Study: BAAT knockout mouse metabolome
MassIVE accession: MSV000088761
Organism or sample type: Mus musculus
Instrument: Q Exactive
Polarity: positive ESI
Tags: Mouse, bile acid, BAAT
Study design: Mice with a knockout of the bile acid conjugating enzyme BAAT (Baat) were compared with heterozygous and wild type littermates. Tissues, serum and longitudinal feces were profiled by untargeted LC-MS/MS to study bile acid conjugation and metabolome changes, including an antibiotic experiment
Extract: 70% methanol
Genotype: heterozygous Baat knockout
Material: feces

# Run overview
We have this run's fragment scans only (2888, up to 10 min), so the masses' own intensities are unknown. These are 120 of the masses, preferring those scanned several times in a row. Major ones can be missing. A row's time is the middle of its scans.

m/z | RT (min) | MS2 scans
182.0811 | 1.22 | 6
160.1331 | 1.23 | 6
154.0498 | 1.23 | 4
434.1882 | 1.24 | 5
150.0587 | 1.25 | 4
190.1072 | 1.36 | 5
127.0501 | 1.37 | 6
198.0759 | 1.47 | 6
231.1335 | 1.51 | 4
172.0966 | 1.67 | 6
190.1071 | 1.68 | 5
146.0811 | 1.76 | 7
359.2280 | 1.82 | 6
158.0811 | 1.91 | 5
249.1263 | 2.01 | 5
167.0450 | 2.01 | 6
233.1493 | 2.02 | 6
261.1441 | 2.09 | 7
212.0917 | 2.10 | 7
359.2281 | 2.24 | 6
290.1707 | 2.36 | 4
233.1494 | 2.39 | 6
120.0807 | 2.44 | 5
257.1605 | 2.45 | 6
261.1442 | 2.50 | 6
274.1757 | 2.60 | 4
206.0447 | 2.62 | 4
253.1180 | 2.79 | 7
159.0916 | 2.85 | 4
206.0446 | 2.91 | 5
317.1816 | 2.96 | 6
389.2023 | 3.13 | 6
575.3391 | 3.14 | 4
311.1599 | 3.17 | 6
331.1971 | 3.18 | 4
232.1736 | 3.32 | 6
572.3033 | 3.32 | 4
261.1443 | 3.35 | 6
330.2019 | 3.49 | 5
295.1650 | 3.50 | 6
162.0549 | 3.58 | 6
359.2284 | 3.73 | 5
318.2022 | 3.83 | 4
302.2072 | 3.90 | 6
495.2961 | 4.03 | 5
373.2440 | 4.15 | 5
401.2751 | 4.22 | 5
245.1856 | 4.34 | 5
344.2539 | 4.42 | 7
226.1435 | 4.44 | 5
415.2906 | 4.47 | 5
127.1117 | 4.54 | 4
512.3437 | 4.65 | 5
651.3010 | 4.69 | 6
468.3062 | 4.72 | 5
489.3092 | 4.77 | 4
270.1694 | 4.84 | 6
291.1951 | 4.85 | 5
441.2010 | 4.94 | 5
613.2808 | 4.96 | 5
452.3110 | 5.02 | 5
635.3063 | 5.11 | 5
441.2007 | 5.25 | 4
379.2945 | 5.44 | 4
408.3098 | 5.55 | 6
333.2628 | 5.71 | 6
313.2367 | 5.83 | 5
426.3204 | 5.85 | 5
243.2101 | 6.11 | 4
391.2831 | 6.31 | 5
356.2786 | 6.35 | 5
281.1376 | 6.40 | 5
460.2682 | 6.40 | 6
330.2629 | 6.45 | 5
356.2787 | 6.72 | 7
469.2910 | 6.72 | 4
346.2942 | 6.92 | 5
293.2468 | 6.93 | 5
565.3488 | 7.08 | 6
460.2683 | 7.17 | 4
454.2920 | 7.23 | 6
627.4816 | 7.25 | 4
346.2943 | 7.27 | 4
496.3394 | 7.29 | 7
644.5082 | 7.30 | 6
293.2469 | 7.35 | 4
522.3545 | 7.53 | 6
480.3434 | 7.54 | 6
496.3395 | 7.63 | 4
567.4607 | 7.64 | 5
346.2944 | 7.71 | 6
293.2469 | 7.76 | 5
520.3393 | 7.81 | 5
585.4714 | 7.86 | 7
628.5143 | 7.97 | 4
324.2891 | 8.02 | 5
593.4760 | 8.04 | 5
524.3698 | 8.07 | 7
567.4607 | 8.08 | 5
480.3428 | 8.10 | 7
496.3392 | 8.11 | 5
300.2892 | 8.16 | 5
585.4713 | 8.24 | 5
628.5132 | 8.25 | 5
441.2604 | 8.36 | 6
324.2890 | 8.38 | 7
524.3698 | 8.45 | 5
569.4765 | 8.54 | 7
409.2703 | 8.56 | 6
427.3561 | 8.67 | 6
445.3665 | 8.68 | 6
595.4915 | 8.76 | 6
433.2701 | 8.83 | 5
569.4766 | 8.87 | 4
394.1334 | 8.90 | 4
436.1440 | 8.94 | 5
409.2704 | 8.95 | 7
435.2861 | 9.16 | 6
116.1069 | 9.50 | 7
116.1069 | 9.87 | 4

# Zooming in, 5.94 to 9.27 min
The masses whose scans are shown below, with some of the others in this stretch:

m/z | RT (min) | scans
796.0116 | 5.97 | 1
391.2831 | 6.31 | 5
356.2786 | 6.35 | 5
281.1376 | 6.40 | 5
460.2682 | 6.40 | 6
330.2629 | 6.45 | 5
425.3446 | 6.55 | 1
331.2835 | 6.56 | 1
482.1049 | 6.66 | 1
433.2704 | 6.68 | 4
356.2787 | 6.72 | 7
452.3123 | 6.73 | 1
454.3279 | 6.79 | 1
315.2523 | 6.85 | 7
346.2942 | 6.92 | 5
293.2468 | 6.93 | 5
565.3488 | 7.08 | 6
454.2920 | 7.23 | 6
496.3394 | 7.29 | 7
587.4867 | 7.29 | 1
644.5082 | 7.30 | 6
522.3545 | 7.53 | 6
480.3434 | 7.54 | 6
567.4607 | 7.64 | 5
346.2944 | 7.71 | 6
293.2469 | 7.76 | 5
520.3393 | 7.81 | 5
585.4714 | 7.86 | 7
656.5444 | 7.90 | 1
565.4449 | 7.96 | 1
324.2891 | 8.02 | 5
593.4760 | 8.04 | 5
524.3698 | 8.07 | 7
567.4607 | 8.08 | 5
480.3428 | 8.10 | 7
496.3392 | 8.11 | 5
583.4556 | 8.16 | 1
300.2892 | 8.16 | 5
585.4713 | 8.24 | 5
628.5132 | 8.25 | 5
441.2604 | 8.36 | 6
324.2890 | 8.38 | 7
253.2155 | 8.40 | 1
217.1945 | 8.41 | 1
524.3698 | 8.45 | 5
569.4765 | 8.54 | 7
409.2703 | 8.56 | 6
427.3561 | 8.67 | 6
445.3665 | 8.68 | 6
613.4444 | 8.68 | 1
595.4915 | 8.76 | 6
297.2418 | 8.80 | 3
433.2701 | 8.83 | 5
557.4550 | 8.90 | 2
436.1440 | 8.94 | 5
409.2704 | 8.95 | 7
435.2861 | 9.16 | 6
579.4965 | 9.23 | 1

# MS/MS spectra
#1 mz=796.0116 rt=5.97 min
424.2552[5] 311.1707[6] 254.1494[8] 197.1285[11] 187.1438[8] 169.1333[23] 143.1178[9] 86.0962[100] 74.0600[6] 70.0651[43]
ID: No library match. No formula scored well. Low-mass fragments fit 169.1333 C9H17N2O+, 143.1178 C7H15N2O+, 86.0962 C5H12N+, 74.0600 C3H8NO+, 70.0651 C4H8N+.

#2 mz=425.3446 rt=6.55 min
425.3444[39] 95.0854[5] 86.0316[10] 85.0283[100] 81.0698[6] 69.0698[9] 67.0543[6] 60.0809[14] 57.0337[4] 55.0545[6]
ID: Ion C25H46NO4+, likely [M+NH4]+ of C25H42O4; structure open. What was isolated is the M+1 isotope of that ion.

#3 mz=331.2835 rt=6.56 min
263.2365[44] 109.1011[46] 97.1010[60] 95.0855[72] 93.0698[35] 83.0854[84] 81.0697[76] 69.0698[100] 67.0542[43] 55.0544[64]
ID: Ion C19H39O4+, likely [M+H]+ of C19H38O4; structure open. Class: Fatty Acyls.
Possible structures for C19H38O4 [M+H]+ (probability): methyl 9,18-dihydroxyoctadecanoate, COC(=O)CCCCCCCC(O)CCCCCCCCCO (0.18) | methyl 10,18-dihydroxyoctadecanoate, COC(=O)CCCCCCCCC(O)CCCCCCCCO (0.16) | methyl 9,10-dihydroxyoctadecanoate, CCCCCCCCC(O)C(O)CCCCCCCC(=O)OC (0.04) | something else (0.62)
Peak assignments: 263.2365 = C18H31O+ | 109.1011 = C8H13+ | 97.1010 = C7H13+ | 95.0855 = C7H11+ | 93.0698 = C7H9+ | 83.0854 = C6H11+ | 81.0697 = C6H9+ | 69.0698 = C5H9+ | 67.0542 = C5H7+ | 55.0544 = C4H7+

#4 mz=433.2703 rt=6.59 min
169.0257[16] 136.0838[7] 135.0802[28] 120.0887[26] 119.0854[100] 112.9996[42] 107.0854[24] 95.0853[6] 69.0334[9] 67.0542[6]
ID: Tentative composition C27H38NaO3+. Another ion of the same compound would help confirm this.
Peak assignments: 169.0257 = C9H6NaO2+ | 135.0802 = C9H11O+ | 119.0854 = C9H11+ | 107.0854 = C8H11+ | 95.0853 = C7H11+ | 69.0334 = C4H5O+ | 67.0542 = C5H7+

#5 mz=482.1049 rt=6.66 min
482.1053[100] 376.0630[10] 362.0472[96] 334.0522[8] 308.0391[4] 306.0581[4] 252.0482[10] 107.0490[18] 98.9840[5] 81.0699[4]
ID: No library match. Candidate ion formulas, none certain: C22H21NNaO10+, score 0.52; C17H25NO13P+, score 0.37; C19H25KNO11+, score 0.11. The first would be C22H21NO10 as [M+Na]+. Under C22H21NNaO10+: fragment formulas: 376.0630 C15H15NNaO9+, 362.0472 C14H13NNaO9+, 334.0522 C13H13NNaO8+, 308.0391 C13H10NO8+, 306.0581 C12H13NNaO7+, 252.0482 C9H11NNaO6+, 107.0490 C7H7O+, 81.0699 C6H9+.

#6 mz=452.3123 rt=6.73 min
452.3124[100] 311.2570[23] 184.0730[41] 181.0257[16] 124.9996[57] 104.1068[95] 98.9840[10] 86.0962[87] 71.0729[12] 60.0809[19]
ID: Ion C22H47NO6P+, likely [M+H]+ of C22H46NO6P; structure open. Class: Glycerophospholipids.
Peak assignments: 452.3124 = C22H47NO6P+ precursor | 311.2570 = C19H35O3+ | 184.0730 = C5H15NO4P+ | 181.0257 = C5H10O5P+ | 124.9996 = C2H6O4P+ | 104.1068 = C5H14NO+ | 98.9840 = H4O4P+ | 86.0962 = C5H12N+ | 60.0809 = C3H10N+

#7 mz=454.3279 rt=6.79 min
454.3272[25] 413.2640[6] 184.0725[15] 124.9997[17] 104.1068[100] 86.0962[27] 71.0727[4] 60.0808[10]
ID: Likely the lipid LPC O-14:0 (C22H48NO6P, [M+H]+).
Peak assignments: 454.3272 = C22H49NO6P+ precursor | 184.0725 = C5H15NO4P+ | 124.9997 = C2H6O4P+ | 104.1068 = C5H14NO+ | 86.0962 = C5H12N+ | 60.0808 = C3H10N+

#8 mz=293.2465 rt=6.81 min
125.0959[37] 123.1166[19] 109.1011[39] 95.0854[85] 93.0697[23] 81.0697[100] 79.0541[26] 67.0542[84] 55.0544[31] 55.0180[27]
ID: Tentatively the lipid FA 18:3 methyl ester (C19H32O2, [M+H]+).
Peak assignments: 125.0959 = C8H13O+ | 123.1166 = C9H15+ | 109.1011 = C8H13+ | 95.0854 = C7H11+ | 93.0697 = C7H9+ | 81.0697 = C6H9+ | 79.0541 = C6H7+ | 67.0542 = C5H7+ | 55.0544 = C4H7+ | 55.0180 = C3H3O+

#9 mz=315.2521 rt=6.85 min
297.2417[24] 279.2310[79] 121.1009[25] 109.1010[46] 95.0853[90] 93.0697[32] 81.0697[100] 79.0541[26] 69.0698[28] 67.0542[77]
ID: Tentatively the lipid FA 18:1;O2 (C18H34O4, [M+H]+).
Peak assignments: 297.2417 = C18H33O3+ | 279.2310 = C18H31O2+ | 121.1009 = C9H13+ | 109.1010 = C8H13+ | 95.0853 = C7H11+ | 93.0697 = C7H9+ | 81.0697 = C6H9+ | 79.0541 = C6H7+ | 69.0698 = C5H9+ | 67.0542 = C5H7+

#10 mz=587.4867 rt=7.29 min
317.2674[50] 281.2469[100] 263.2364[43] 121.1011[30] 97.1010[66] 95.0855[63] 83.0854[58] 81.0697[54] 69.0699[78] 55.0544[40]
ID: Ion C34H67O7+, likely [M+H]+ of C34H66O7; structure open.
Peak assignments: 317.2674 = C18H37O4+ | 281.2469 = C18H33O2+ | 263.2364 = C18H31O+ | 121.1011 = C9H13+ | 97.1010 = C7H13+ | 95.0855 = C7H11+ | 83.0854 = C6H11+ | 81.0697 = C6H9+ | 69.0699 = C5H9+ | 55.0544 = C4H7+

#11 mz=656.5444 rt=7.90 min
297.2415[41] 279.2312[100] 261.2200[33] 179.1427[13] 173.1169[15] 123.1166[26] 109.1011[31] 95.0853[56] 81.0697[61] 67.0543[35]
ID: Precursor ion composition C38H74NO7+; no structure assigned.
Peak assignments: 297.2415 = C18H33O3+ | 279.2312 = C18H31O2+ | 261.2200 = C18H29O+ | 179.1427 = C12H19O+ | 173.1169 = C9H17O3+ | 123.1166 = C9H15+ | 109.1011 = C8H13+ | 95.0853 = C7H11+ | 81.0697 = C6H9+ | 67.0543 = C5H7+

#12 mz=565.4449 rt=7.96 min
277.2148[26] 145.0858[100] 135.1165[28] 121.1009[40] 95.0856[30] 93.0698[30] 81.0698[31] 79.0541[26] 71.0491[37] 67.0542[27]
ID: Tentative composition C34H61O6+.
Peak assignments: 277.2148 = C18H29O2+ | 145.0858 = C7H13O3+ | 135.1165 = C10H15+ | 121.1009 = C9H13+ | 95.0856 = C7H11+ | 93.0698 = C7H9+ | 81.0698 = C6H9+ | 79.0541 = C6H7+ | 71.0491 = C4H7O+ | 67.0542 = C5H7+

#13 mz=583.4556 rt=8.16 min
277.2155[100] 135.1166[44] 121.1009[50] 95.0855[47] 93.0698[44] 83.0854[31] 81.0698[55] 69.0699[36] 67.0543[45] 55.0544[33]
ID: Tentative composition C34H63O7+. Another ion of the same compound would help confirm this.
Peak assignments: 277.2155 = C18H29O2+ | 135.1166 = C10H15+ | 121.1009 = C9H13+ | 95.0855 = C7H11+ | 93.0698 = C7H9+ | 83.0854 = C6H11+ | 81.0698 = C6H9+ | 69.0699 = C5H9+ | 67.0543 = C5H7+ | 55.0544 = C4H7+

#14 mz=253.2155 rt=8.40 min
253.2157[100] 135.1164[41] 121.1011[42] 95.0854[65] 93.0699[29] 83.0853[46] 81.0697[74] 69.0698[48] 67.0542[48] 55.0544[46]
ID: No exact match. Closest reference: FA 16:1 ([M+H-H2O]+ 237.2213), shifted by +15.9949 (+O). That gives C16H29O2+. Reads as an extra oxygen (hydroxylated or oxidized form). The scaffold is a hypothesis.
Peak assignments: 253.2157 = C16H29O2+ precursor | 135.1164 = C10H15+ | 121.1011 = C9H13+ | 95.0854 = C7H11+ | 93.0699 = C7H9+ | 83.0853 = C6H11+ | 81.0697 = C6H9+ | 69.0698 = C5H9+ | 67.0542 = C5H7+ | 55.0544 = C4H7+

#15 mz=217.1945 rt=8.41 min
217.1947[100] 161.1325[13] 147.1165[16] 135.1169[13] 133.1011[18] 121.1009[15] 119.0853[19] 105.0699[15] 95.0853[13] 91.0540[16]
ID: Composition C16H25+; not identified further.
Peak assignments: 217.1947 = C16H25+ precursor | 161.1325 = C12H17+ | 147.1165 = C11H15+ | 135.1169 = C10H15+ | 133.1011 = C10H13+ | 121.1009 = C9H13+ | 119.0853 = C9H11+ | 105.0699 = C8H9+ | 95.0853 = C7H11+ | 91.0540 = C7H7+

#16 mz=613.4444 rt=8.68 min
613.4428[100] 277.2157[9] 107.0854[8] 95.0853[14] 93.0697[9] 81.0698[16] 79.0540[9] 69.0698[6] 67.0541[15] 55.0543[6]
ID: Tentative composition C36H62NaO6+.
Peak assignments: 613.4428 = C36H62NaO6+ precursor | 277.2157 = C18H29O2+ | 107.0854 = C8H11+ | 95.0853 = C7H11+ | 93.0697 = C7H9+ | 81.0698 = C6H9+ | 79.0540 = C6H7+ | 69.0698 = C5H9+ | 67.0541 = C5H7+ | 55.0543 = C4H7+

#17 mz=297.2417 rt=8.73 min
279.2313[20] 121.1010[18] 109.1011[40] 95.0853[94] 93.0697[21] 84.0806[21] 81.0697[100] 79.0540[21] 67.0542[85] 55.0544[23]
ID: FA 18:1;O2, C18H34O4, [M+H-H2O]+ (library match).
Peak assignments: 279.2313 = C18H31O2+ | 121.1010 = C9H13+ | 109.1011 = C8H13+ | 95.0853 = C7H11+ | 93.0697 = C7H9+ | 81.0697 = C6H9+ | 79.0540 = C6H7+ | 67.0542 = C5H7+ | 55.0544 = C4H7+

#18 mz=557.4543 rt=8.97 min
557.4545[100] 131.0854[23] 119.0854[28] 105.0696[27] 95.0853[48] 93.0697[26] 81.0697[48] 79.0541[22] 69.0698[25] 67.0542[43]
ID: Composition C36H61O4+; not identified further. Class: Fatty Acyls.
Peak assignments: 557.4545 = C36H61O4+ precursor | 131.0854 = C10H11+ | 119.0854 = C9H11+ | 105.0696 = C8H9+ | 95.0853 = C7H11+ | 93.0697 = C7H9+ | 81.0697 = C6H9+ | 79.0541 = C6H7+ | 69.0698 = C5H9+ | 67.0542 = C5H7+

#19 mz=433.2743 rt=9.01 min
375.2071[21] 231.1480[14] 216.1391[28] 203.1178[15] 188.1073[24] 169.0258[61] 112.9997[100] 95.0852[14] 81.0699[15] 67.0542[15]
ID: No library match. No formula scored well. Low-mass fragments fit 95.0852 C7H11+, 81.0699 C6H9+, 67.0542 C5H7+.

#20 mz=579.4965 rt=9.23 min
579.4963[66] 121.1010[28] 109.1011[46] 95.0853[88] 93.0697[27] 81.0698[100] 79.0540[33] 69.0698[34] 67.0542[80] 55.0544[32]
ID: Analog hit: DG 36:2 | [M+H]+ | delta -42.0470 | -C3H6. So [M+H]+ of C36H66O5. Reads as C3H6 fewer (shorter chain). The formula is firmer than the structure.
Peak assignments: 579.4963 = C36H67O5+ precursor | 121.1010 = C9H13+ | 109.1011 = C8H13+ | 95.0853 = C7H11+ | 93.0697 = C7H9+ | 81.0698 = C6H9+ | 79.0540 = C6H7+ | 69.0698 = C5H9+ | 67.0542 = C5H7+ | 55.0544 = C4H7+

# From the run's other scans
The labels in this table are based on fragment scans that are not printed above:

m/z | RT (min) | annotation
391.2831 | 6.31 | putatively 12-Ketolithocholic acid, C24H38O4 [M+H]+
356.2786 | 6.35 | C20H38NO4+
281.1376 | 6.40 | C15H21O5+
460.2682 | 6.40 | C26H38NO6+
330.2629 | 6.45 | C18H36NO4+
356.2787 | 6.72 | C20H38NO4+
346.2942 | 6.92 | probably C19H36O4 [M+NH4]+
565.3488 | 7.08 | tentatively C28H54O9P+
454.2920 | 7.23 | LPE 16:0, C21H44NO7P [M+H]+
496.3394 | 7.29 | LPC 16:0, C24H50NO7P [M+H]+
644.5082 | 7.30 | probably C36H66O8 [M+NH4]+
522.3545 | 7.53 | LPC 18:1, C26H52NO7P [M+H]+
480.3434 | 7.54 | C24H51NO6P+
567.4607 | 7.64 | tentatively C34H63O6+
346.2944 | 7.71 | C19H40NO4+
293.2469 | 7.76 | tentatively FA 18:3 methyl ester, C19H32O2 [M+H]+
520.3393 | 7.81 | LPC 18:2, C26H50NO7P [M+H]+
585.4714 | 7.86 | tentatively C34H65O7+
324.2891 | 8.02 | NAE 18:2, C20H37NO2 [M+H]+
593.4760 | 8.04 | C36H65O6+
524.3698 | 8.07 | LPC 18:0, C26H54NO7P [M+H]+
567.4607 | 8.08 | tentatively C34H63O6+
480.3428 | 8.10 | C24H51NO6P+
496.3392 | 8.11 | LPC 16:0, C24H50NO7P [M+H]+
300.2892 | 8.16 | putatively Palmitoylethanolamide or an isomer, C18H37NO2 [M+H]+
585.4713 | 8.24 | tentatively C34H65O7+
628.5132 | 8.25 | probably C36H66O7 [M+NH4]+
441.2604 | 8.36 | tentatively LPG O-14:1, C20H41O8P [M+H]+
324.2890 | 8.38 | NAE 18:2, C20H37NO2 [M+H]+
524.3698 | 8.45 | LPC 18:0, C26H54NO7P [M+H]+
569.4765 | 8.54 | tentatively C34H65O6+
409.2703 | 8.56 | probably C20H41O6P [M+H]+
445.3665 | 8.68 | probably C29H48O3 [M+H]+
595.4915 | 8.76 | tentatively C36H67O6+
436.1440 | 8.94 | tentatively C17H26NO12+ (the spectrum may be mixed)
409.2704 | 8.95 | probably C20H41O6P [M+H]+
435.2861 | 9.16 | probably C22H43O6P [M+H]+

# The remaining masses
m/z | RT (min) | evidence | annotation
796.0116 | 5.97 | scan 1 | not assigned
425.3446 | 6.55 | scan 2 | perhaps an isotope peak of C25H46NO4+
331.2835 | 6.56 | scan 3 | probably C19H38O4 [M+H]+
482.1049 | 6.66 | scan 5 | not assigned
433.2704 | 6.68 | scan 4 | tentatively C27H38NaO3+
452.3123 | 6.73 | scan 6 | probably C22H46NO6P [M+H]+
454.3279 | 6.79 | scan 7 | likely LPC O-14:0, C22H48NO6P [M+H]+
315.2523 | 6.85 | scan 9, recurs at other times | tentatively FA 18:1;O2, C18H34O4 [M+H]+ (perhaps background, or a peak's tail)
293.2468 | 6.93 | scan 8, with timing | tentatively FA 18:3 methyl ester, C19H32O2 [M+H]+, though it may just be [M+H-2H2O]+ of the molecule that gives 346.2942 (C19H36O4)
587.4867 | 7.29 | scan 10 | probably C34H66O7 [M+H]+
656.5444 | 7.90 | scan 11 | C38H74NO7+
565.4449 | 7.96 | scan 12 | tentatively C34H61O6+
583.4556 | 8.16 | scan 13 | tentatively C34H63O7+
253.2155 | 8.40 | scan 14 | C16H29O2+
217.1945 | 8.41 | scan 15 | C16H25+
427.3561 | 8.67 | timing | probably [M+H-H2O]+ of the molecule that gives 445.3665 (C29H48O3)
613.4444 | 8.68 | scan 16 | tentatively C36H62NaO6+
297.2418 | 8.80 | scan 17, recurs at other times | putatively FA 18:1;O2, C18H34O4 [M+H-H2O]+ (perhaps background, or a peak's tail)
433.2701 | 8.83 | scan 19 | not assigned
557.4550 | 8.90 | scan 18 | C36H61O4+
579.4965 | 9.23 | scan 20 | probably C36H66O5 [M+H]+

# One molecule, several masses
- At 8.68 min, 2 masses probably come from one molecule, C29H48O3: 445.3665 [M+H]+ and 427.3561 [M+H-H2O]+.